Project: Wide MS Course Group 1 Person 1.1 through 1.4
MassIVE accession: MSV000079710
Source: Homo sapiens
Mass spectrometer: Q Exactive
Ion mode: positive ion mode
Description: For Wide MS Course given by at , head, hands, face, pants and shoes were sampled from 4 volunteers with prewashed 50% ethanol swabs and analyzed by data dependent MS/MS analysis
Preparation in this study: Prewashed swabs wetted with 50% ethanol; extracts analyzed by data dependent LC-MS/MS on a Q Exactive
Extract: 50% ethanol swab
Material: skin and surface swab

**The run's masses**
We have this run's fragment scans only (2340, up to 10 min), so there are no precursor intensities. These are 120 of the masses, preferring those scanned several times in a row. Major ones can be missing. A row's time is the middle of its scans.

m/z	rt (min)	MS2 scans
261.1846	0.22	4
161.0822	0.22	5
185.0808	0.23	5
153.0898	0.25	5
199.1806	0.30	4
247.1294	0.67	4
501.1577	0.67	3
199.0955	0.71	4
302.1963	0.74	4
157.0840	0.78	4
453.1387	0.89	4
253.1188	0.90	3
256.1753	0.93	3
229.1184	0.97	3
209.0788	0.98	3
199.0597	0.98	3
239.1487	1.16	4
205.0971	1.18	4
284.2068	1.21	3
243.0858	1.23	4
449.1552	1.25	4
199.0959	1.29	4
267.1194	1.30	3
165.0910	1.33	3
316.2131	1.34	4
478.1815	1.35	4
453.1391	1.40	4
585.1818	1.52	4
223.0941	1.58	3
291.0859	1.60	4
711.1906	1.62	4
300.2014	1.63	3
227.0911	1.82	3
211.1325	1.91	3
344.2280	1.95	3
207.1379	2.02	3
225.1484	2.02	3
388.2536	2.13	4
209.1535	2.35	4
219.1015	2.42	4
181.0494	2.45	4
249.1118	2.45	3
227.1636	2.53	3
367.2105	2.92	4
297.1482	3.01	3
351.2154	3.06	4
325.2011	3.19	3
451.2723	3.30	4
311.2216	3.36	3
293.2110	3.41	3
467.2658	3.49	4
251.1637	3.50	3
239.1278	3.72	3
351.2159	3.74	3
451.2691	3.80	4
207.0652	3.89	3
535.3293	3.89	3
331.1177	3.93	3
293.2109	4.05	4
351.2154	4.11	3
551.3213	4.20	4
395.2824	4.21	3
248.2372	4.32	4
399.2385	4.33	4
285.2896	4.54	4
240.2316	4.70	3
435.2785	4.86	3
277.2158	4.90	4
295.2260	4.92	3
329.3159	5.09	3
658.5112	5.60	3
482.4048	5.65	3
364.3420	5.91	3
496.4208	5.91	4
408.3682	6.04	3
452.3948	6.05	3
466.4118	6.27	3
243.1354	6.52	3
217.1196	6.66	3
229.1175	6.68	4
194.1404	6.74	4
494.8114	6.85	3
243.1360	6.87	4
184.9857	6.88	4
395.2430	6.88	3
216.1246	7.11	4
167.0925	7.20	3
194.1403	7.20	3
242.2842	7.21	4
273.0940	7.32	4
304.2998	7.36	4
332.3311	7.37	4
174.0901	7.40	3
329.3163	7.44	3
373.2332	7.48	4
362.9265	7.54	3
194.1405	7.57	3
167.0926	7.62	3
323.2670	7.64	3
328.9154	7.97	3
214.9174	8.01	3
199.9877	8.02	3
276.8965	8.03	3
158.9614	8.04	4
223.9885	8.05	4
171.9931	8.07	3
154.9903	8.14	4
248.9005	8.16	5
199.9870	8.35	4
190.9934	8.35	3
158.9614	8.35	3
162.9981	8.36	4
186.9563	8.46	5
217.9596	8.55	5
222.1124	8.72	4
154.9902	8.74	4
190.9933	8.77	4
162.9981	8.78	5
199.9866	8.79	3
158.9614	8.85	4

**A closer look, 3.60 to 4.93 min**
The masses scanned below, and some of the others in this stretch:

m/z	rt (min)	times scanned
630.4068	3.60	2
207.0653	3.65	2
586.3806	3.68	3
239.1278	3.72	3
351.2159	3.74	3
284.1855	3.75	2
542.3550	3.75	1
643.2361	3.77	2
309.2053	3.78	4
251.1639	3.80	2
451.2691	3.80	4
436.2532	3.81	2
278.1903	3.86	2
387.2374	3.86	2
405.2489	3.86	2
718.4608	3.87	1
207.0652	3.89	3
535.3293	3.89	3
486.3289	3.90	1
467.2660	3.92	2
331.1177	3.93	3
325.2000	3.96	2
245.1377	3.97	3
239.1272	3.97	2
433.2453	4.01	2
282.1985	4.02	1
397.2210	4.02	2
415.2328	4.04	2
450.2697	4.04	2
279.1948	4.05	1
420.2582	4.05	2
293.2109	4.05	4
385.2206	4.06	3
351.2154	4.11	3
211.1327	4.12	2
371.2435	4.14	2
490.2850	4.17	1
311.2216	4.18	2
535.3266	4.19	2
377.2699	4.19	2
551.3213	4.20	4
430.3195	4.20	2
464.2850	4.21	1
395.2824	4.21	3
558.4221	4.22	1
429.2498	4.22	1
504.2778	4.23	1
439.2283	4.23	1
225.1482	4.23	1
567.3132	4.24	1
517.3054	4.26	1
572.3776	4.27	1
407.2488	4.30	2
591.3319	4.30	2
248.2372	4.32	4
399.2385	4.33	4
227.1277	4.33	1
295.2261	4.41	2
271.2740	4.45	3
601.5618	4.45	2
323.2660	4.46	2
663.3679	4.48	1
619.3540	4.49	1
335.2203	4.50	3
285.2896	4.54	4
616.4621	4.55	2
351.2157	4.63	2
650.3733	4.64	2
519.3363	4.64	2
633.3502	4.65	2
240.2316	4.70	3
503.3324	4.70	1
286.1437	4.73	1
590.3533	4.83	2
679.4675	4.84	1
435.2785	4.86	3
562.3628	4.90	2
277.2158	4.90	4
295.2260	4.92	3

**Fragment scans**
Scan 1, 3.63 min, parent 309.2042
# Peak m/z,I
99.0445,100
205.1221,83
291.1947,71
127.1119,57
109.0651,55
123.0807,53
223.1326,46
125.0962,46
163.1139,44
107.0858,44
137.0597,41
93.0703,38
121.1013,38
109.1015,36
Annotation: Precursor loses H2O to 291.1947. Small ions: 127.1119 C8H15O+, 125.0962 C8H13O+, 121.1013 C9H13+, 109.1015 C8H13+, 109.0651 C7H9O+, 107.0858 C8H11+, 99.0445 C5H7O2+, 93.0703 C7H9+.

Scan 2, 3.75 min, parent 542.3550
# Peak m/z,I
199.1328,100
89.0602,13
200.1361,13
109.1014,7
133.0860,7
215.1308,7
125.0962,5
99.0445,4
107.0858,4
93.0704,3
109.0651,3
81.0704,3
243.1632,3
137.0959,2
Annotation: Ion formula probably C26H48N5O7+. This spectrum alone may not be enough to confirm it. Confidence 0.74.
Assigned peaks:
99.0445 C5H7O2+
109.1014 C8H13+
125.0962 C8H13O+
199.1328 C11H19O3+

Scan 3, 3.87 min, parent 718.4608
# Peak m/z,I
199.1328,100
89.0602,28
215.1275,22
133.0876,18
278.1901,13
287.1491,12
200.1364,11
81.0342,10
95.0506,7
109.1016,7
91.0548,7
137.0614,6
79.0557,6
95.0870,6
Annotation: Small ions: 109.1016 C8H13+, 91.0548 C7H7+, 89.0602 C4H9O2+, 81.0342 C5H5O+. Possible markers: 89.0602 (polyethylene glycol unit).

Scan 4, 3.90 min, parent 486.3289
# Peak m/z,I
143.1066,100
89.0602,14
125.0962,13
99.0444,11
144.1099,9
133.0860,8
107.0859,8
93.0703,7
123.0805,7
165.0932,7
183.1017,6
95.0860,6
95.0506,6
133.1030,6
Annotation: Small ions: 143.1066 C8H15O2+, 133.0860 C6H13O3+, 125.0962 C8H13O+, 123.0805 C8H11O+, 107.0859 C8H11+, 99.0444 C5H7O2+, 95.0860 C7H11+, 93.0703 C7H9+, 89.0602 C4H9O2+.

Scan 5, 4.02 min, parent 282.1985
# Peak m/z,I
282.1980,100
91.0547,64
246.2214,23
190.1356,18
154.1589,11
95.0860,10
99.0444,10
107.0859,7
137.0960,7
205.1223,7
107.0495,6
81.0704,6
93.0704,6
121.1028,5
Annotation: Precursor loses HCl to 246.2214. Small ions: 154.1589 C10H20N+, 107.0859 C8H11+, 95.0860 C7H11+, 93.0704 C7H9+, 91.0547 C7H7+, 81.0704 C6H9+. Possible markers: 91.0547 (benzyl or tropylium).

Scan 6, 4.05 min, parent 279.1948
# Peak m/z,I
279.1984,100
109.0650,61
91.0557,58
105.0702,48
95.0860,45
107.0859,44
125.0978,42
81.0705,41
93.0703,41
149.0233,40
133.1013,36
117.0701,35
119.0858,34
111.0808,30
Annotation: Small ions: 133.1013 C10H13+, 119.0858 C9H11+, 117.0701 C9H9+, 111.0808 C7H11O+, 109.0650 C7H9O+, 107.0859 C8H11+, 105.0702 C8H9+, 95.0860 C7H11+, 93.0703 C7H9+, 81.0705 C6H9+.

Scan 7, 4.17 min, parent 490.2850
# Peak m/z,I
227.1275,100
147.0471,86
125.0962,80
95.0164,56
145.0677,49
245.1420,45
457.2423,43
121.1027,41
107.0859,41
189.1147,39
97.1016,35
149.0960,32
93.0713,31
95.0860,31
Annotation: Small ions: 149.0960 C10H13O+, 125.0962 C8H13O+, 107.0859 C8H11+, 97.1016 C7H13+, 95.0860 C7H11+.

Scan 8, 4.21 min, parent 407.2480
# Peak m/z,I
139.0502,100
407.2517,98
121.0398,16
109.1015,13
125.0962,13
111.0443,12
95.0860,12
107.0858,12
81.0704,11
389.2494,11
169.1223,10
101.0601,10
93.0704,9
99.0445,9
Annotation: Small ions: 169.1223 C10H17O2+, 139.0502 C6H7N2O2+, 125.0962 C8H13O+, 111.0443 C6H7O2+, 109.1015 C8H13+, 107.0858 C8H11+, 101.0601 C5H9O2+, 99.0445 C5H7O2+, 95.0860 C7H11+, 93.0704 C7H9+, 81.0704 C6H9+.

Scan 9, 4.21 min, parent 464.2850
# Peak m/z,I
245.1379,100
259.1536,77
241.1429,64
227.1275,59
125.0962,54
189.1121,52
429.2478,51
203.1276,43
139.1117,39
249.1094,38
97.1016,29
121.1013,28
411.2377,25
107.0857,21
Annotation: Ion formula probably C22H42NO9+.
Assigned peaks:
97.1016 C7H13+
107.0857 C8H11+
121.1013 C9H13+
125.0962 C8H13O+
139.1117 C9H15O+
189.1121 C9H17O4+
203.1276 C10H19O4+
227.1275 C12H19O4+
241.1429 C13H21O4+
245.1379 C12H21O5+
259.1536 C13H23O5+
411.2377 C22H35O7+ loss of 2 H2O + NH3
429.2478 C22H37O8+ loss of H2O + NH3

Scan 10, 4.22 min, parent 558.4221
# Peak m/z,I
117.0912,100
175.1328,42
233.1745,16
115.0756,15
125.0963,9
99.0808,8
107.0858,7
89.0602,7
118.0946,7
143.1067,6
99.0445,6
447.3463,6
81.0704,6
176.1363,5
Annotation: [M+NH4]+ of C27H56O10, probably PPG (9), CC(O)COC(C)COC(C)COC(C)COC(C)COC(C)COC(C)COC(C)COC(C)CO. Confidence 0.82.
Candidates for C27H56O10 [M+NH4]+, with the chance of each:
PPG (9), CC(O)COC(C)COC(C)COC(C)COC(C)COC(C)COC(C)COC(C)COC(C)CO: 82%
not listed: 18%
Assigned peaks:
81.0704 C6H9+
89.0602 C4H9O2+ (*COC(C)CO)
99.0445 C5H7O2+
99.0808 C6H11O+
107.0858 C8H11+
115.0756 C6H11O2+
117.0912 C6H13O2+
125.0963 C8H13O+
143.1067 C8H15O2+
175.1328 C9H19O3+
233.1745 C12H25O4+

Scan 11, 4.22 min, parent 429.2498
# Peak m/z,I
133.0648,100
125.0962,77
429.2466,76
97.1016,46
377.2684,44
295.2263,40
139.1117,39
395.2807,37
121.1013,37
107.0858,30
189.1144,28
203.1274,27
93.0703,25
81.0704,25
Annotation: The ion is C22H37O8+. A better scan would help confirm this. Confidence 0.94.
Assigned peaks:
81.0704 C6H9+
93.0703 C7H9+
97.1016 C7H13+
107.0858 C8H11+
121.1013 C9H13+
125.0962 C8H13O+
133.0648 C9H9O+
139.1117 C9H15O+
203.1274 C10H19O4+
295.2263 C18H31O3+
429.2466 precursor

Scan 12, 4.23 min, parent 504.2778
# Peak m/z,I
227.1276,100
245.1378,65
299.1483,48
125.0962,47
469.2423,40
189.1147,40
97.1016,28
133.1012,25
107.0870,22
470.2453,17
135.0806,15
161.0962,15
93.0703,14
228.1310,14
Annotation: Precursor loses H2O + NH3 to 469.2423. Small ions: 135.0806 C9H11O+, 133.1012 C10H13+, 125.0962 C8H13O+, 97.1016 C7H13+, 93.0703 C7H9+.

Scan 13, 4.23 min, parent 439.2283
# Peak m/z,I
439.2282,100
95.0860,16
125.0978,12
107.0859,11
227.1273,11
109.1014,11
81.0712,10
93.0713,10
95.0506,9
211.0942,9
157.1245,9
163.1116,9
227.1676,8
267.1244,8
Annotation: Small ions: 163.1116 C11H15O+, 109.1014 C8H13+, 107.0859 C8H11+, 95.0860 C7H11+.

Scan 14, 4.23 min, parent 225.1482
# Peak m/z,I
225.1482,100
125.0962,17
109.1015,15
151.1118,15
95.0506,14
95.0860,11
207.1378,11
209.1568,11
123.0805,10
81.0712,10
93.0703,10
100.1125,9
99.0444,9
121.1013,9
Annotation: C13H21O3+; most likely C13H20O3 as [M+H]+. No structure assigned. Confidence 0.75.
Candidates for C13H20O3 [M+H]+, with the chance of each:
Methyl jasmonate, CCC=CCC1C(=O)CCC1CC(=O)OC: 8%
Furfuryl octanoate, CCCCCCCC(=O)OCc1ccco1: 6%
not listed: 86%
Assigned peaks:
93.0703 C7H9+
95.0860 C7H11+
99.0444 C5H7O2+
109.1015 C8H13+
121.1013 C9H13+
123.0805 C8H11O+
125.0962 C8H13O+
151.1118 C10H15O+ loss of C3H6O2
207.1378 C13H19O2+ loss of H2O
225.1482 precursor

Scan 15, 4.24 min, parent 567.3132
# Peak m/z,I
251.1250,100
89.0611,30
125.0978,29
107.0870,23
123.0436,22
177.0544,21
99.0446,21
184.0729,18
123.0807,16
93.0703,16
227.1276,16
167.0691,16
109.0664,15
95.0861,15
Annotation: Ion formula probably C28H48NaO10+. This spectrum alone may not be enough to confirm it. Confidence 0.51.
Assigned peaks:
93.0703 C7H9+
95.0861 C7H11+
99.0446 C5H7O2+
123.0436 C7H7O2+
123.0807 C8H11O+
177.0544 C10H9O3+
227.1276 C12H19O4+
251.1250 C12H20NaO4+

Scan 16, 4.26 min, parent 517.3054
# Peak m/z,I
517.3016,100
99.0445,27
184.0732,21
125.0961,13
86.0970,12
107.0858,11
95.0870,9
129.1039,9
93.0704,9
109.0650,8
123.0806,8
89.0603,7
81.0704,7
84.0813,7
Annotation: Small ions: 125.0961 C8H13O+, 123.0806 C8H11O+, 109.0650 C7H9O+, 107.0858 C8H11+, 99.0445 C5H7O2+, 93.0704 C7H9+, 89.0603 C4H9O2+, 86.0970 C5H12N+, 84.0813 C5H10N+, 81.0704 C6H9+. Possible markers: 89.0603 (polyethylene glycol unit), 84.0813 (lysine or pipecolate immonium). Formula candidates: C32H41N2O4+, score 0.31.

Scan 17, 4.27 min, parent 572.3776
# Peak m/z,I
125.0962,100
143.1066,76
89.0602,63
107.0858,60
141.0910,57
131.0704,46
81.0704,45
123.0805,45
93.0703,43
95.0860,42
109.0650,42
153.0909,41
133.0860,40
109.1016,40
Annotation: Ion formula probably C30H54NO9+. This spectrum alone may not be enough to confirm it. Confidence 0.71.
Assigned peaks:
81.0704 C6H9+
89.0602 C4H9O2+
93.0703 C7H9+
95.0860 C7H11+
107.0858 C8H11+
109.0650 C7H9O+
109.1016 C8H13+
123.0805 C8H11O+
125.0962 C8H13O+
131.0704 C6H11O3+
133.0860 C6H13O3+
141.0910 C8H13O2+
143.1066 C8H15O2+
153.0909 C9H13O2+

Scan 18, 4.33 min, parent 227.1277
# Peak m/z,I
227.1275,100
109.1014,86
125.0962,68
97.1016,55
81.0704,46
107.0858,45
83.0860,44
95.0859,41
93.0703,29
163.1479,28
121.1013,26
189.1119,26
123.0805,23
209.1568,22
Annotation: C12H19O4+; most likely C12H18O4 as [M+H]+. No structure assigned. Confidence 0.80.
Candidates for C12H18O4 [M+H]+, with the chance of each:
C#CCOC(=O)CCCCCCCC(=O)O (in silico): 9%
bis(prop-2-enyl) hexanedioate, C=CCOC(=O)CCCCC(=O)OCC=C: 7%
not listed: 84%
Assigned peaks:
81.0704 C6H9+
83.0860 C6H11+
93.0703 C7H9+
95.0859 C7H11+
97.1016 C7H13+
107.0858 C8H11+
109.1014 C8H13+
121.1013 C9H13+
123.0805 C8H11O+
125.0962 C8H13O+
189.1119 C9H17O4+ loss of C3H2
227.1275 precursor

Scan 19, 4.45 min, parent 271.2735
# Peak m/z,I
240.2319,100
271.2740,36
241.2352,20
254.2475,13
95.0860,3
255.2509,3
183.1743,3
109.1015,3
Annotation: Tentatively N-[3-(methylamino)propyl]dodecanamide, CCCCCCCCCCCC(=O)NCCCNC or a related isomer (C16H34N2O, [M+H]+). Confidence 0.66.
Assigned peaks:
240.2319 C15H30NO+ loss of CH5N
254.2475 C16H32NO+ loss of NH3
271.2740 precursor

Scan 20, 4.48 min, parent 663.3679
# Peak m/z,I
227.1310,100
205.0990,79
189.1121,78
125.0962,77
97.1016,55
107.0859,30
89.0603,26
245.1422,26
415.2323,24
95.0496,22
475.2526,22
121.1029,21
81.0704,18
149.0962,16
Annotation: Small ions: 149.0962 C10H13O+, 125.0962 C8H13O+, 107.0859 C8H11+, 97.1016 C7H13+, 95.0496 C6H7O+, 89.0603 C4H9O2+, 81.0704 C6H9+. Possible markers: 89.0603 (polyethylene glycol unit).

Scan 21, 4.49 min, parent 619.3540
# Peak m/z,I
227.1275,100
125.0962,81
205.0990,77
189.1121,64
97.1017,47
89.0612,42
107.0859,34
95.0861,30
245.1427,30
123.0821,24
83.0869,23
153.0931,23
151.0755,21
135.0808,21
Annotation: Small ions: 135.0808 C9H11O+, 125.0962 C8H13O+, 107.0859 C8H11+, 97.1017 C7H13+, 95.0861 C7H11+.

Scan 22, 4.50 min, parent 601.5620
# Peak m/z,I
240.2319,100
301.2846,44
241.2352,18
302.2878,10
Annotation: Ion formula probably C34H73N4O4+. Confidence 0.87.
Assigned peaks:
240.2319 C15H30NO+
301.2846 C17H37N2O2+

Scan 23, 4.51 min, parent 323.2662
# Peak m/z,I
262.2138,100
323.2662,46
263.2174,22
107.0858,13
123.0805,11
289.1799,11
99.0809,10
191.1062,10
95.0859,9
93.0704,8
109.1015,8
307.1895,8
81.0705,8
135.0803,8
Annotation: [M+Na]+ of C17H36N2O2; probably lauramidopropyl dimethylamine oxide, CCCCCCCCCCCC(=O)NCCC[N+](C)(C)[O-] or a near isomer. Confidence 0.71. Likely class: Fatty Acyls. Another ion of the same compound would help confirm this.
Assigned peaks:
81.0705 C6H9+
93.0704 C7H9+
95.0859 C7H11+
99.0809 C6H11O+
107.0858 C8H11+
109.1015 C8H13+
123.0805 C8H11O+
135.0803 C9H11O+
262.2138 C15H29NNaO+ loss of C2H7NO
323.2662 precursor

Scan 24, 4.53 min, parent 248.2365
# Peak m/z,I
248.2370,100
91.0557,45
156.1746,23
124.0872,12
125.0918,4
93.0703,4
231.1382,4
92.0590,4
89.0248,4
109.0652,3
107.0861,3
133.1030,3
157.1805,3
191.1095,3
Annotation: Small ions: 156.1746 C10H22N+, 107.0861 C8H11+, 93.0703 C7H9+.

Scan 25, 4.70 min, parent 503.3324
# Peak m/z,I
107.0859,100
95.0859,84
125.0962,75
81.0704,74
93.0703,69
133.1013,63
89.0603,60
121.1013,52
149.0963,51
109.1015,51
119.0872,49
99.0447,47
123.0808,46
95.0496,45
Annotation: Small ions: 149.0963 C10H13O+, 133.1013 C10H13+, 125.0962 C8H13O+, 123.0808 C8H11O+, 121.1013 C9H13+, 109.1015 C8H13+, 107.0859 C8H11+, 99.0447 C5H7O2+, 95.0859 C7H11+, 95.0496 C6H7O+, 93.0703 C7H9+, 89.0603 C4H9O2+, 81.0704 C6H9+. Possible markers: 89.0603 (polyethylene glycol unit). Formula candidates: C25H47N2O8+, score 0.49.

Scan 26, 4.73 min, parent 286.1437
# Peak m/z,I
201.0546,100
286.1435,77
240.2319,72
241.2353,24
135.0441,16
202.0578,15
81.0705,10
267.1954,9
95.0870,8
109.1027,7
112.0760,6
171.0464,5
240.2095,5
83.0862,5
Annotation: The ion is C17H20NO3+. A better scan would help confirm this. Confidence 0.98.
Assigned peaks:
81.0705 C6H9+
83.0862 C6H11+
112.0760 C6H10NO+
135.0441 C8H7O2+
201.0546 C12H9O3+ loss of C5H11N
286.1435 precursor

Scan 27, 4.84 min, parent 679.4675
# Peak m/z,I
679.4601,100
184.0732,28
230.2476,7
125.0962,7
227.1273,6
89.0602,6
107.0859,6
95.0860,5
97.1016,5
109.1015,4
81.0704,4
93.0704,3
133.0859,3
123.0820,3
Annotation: Small ions: 133.0859 C6H13O3+, 125.0962 C8H13O+, 109.1015 C8H13+, 107.0859 C8H11+, 97.1016 C7H13+, 95.0860 C7H11+, 93.0704 C7H9+, 89.0602 C4H9O2+, 81.0704 C6H9+. Possible markers: 89.0602 (polyethylene glycol unit).

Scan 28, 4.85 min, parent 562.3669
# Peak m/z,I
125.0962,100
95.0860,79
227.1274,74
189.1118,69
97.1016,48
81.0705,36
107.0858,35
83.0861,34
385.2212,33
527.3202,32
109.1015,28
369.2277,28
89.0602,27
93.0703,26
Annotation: Small ions: 125.0962 C8H13O+, 109.1015 C8H13+, 107.0858 C8H11+, 97.1016 C7H13+, 95.0860 C7H11+, 93.0703 C7H9+, 89.0602 C4H9O2+, 83.0861 C6H11+, 81.0705 C6H9+. Possible markers: 89.0602 (polyethylene glycol unit).

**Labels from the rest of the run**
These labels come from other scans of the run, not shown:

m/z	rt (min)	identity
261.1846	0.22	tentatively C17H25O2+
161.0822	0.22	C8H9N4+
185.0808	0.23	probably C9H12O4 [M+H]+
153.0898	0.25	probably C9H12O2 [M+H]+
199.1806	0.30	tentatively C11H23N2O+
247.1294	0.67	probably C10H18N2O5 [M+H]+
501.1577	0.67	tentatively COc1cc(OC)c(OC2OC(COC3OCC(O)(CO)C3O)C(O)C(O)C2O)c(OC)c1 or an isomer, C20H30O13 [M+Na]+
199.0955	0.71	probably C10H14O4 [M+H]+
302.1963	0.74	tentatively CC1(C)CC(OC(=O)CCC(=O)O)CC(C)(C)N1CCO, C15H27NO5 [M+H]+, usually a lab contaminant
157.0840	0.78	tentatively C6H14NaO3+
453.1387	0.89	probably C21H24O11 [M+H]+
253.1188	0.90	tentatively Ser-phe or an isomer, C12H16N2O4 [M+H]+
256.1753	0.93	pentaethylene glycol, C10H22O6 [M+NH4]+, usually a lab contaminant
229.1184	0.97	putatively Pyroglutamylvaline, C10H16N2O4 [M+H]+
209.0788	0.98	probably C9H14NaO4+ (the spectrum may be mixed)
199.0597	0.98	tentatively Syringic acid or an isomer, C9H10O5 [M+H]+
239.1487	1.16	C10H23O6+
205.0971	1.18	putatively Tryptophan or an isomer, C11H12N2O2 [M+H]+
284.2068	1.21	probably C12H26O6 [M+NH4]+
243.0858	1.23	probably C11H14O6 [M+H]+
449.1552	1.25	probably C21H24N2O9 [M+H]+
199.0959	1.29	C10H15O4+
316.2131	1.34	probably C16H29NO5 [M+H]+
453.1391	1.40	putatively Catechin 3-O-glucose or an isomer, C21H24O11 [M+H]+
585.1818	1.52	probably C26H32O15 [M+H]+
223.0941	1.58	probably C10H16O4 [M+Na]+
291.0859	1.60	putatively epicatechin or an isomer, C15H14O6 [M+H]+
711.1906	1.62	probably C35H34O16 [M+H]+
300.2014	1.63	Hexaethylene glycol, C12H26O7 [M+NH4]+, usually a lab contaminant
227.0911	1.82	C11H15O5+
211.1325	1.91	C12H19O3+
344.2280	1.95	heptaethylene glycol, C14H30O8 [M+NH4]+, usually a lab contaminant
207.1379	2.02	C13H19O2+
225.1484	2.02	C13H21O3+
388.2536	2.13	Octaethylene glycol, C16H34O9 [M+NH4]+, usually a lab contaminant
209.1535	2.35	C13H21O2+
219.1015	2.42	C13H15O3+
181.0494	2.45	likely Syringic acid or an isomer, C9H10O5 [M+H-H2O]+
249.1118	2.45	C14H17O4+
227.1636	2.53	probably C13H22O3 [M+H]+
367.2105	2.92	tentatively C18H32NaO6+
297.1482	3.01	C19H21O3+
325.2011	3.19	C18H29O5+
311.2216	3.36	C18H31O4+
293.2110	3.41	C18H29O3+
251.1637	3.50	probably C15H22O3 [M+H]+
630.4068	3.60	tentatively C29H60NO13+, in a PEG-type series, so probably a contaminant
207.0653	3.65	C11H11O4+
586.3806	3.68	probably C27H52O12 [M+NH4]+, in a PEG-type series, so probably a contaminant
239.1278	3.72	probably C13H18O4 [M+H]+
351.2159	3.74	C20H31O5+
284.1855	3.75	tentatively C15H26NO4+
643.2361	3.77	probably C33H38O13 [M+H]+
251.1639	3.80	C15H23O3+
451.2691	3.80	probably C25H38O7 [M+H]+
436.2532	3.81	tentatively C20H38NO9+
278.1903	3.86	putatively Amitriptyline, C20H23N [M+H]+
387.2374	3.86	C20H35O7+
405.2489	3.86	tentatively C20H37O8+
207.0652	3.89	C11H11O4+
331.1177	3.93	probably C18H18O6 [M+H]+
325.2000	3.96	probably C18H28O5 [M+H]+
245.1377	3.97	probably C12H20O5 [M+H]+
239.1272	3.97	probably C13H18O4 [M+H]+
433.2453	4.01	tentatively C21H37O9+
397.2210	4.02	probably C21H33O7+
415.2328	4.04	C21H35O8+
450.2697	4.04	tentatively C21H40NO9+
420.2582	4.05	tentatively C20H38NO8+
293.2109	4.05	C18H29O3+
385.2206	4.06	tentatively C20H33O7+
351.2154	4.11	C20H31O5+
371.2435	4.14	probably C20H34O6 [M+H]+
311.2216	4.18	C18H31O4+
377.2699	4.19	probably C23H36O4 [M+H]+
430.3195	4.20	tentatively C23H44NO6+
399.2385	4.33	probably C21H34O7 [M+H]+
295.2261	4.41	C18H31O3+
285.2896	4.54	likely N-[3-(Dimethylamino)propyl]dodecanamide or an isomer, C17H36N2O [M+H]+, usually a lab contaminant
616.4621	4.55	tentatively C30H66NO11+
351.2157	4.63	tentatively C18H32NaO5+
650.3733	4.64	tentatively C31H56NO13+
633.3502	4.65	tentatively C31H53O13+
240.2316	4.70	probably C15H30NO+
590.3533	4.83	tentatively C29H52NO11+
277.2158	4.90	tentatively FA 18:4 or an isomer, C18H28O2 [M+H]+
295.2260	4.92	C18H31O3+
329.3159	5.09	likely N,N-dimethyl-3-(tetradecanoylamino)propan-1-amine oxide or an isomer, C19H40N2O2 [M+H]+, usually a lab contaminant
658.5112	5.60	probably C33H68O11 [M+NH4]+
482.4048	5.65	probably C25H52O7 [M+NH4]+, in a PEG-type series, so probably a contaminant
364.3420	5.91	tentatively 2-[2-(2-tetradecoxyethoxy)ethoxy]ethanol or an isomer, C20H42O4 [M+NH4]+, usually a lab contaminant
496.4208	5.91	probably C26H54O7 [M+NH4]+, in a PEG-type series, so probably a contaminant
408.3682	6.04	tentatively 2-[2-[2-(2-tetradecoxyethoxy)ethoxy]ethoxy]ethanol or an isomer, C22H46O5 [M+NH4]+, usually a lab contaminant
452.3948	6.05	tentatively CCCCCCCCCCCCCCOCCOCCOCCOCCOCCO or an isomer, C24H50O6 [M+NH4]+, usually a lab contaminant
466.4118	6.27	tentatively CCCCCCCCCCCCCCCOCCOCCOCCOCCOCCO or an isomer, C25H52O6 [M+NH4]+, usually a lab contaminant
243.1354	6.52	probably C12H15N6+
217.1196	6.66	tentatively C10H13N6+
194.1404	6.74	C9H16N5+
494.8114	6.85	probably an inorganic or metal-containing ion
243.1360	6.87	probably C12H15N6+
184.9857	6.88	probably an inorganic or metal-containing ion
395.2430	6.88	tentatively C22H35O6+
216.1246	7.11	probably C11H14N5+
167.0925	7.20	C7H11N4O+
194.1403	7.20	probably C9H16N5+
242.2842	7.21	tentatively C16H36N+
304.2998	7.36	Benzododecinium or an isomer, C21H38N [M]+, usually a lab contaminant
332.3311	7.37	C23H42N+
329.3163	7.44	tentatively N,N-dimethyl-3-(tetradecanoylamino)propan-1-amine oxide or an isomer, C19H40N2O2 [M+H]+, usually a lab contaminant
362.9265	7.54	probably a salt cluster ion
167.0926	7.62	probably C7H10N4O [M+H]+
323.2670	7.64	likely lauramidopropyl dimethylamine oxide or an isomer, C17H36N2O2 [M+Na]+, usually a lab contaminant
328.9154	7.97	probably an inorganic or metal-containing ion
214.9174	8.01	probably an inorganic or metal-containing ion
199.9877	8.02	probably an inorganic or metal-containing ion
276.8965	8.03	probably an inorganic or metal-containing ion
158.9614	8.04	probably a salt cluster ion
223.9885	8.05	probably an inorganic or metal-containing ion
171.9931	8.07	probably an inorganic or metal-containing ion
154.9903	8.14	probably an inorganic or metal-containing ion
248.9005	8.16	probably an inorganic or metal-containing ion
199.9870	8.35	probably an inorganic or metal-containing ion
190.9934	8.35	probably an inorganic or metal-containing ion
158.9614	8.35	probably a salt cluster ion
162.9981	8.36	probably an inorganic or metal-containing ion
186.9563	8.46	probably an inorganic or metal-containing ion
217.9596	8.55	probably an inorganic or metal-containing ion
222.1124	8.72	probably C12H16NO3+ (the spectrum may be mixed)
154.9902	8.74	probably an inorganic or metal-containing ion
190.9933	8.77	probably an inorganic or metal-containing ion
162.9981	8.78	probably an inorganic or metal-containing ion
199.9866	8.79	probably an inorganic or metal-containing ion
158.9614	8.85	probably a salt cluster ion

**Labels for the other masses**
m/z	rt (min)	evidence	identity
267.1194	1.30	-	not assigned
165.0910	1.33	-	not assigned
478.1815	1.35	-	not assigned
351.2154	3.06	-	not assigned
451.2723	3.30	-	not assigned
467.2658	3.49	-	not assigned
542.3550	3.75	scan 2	tentatively C26H48N5O7+
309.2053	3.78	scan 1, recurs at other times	not assigned (perhaps background, or a peak's tail)
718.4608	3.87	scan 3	not assigned
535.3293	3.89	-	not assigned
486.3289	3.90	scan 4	not assigned
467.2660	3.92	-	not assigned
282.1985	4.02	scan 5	not assigned
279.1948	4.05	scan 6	not assigned
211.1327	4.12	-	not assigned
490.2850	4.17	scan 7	not assigned
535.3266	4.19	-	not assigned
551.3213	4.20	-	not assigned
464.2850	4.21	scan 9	tentatively C22H42NO9+
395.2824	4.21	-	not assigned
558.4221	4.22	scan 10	likely PPG (9), C27H56O10 [M+NH4]+, usually a lab contaminant
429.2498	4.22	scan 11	probably C22H37O8+
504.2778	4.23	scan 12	not assigned
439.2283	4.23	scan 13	not assigned
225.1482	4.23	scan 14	probably C13H20O3 [M+H]+
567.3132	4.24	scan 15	tentatively C28H48NaO10+
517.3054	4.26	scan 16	not assigned
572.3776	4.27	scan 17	tentatively C30H54NO9+
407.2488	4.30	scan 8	not assigned
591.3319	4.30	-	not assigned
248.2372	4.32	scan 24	not assigned
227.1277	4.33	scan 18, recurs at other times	probably C12H18O4 [M+H]+ (perhaps background, or a peak's tail)
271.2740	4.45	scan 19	tentatively N-[3-(methylamino)propyl]dodecanamide or an isomer, C16H34N2O [M+H]+, usually a lab contaminant
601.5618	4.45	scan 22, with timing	probably [2M+H]+ of the molecule that gives 323.2660 (likely lauramidopropyl dimethylamine oxide or an isomer), usually a lab contaminant
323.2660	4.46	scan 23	likely lauramidopropyl dimethylamine oxide or an isomer, C17H36N2O2 [M+Na]+, usually a lab contaminant
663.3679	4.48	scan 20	not assigned
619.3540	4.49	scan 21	not assigned
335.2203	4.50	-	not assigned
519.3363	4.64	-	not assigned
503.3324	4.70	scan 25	not assigned
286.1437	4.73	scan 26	probably C17H20NO3+
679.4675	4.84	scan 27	not assigned
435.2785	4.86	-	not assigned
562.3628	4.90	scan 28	not assigned
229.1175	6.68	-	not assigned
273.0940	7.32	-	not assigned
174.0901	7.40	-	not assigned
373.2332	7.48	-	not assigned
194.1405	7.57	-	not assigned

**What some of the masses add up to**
- At 4.46 min, 2 masses probably come from one molecule, likely lauramidopropyl dimethylamine oxide or an isomer (C17H36N2O2), usually a lab contaminant: 323.2660 [M+Na]+ and 601.5618 [2M+H]+.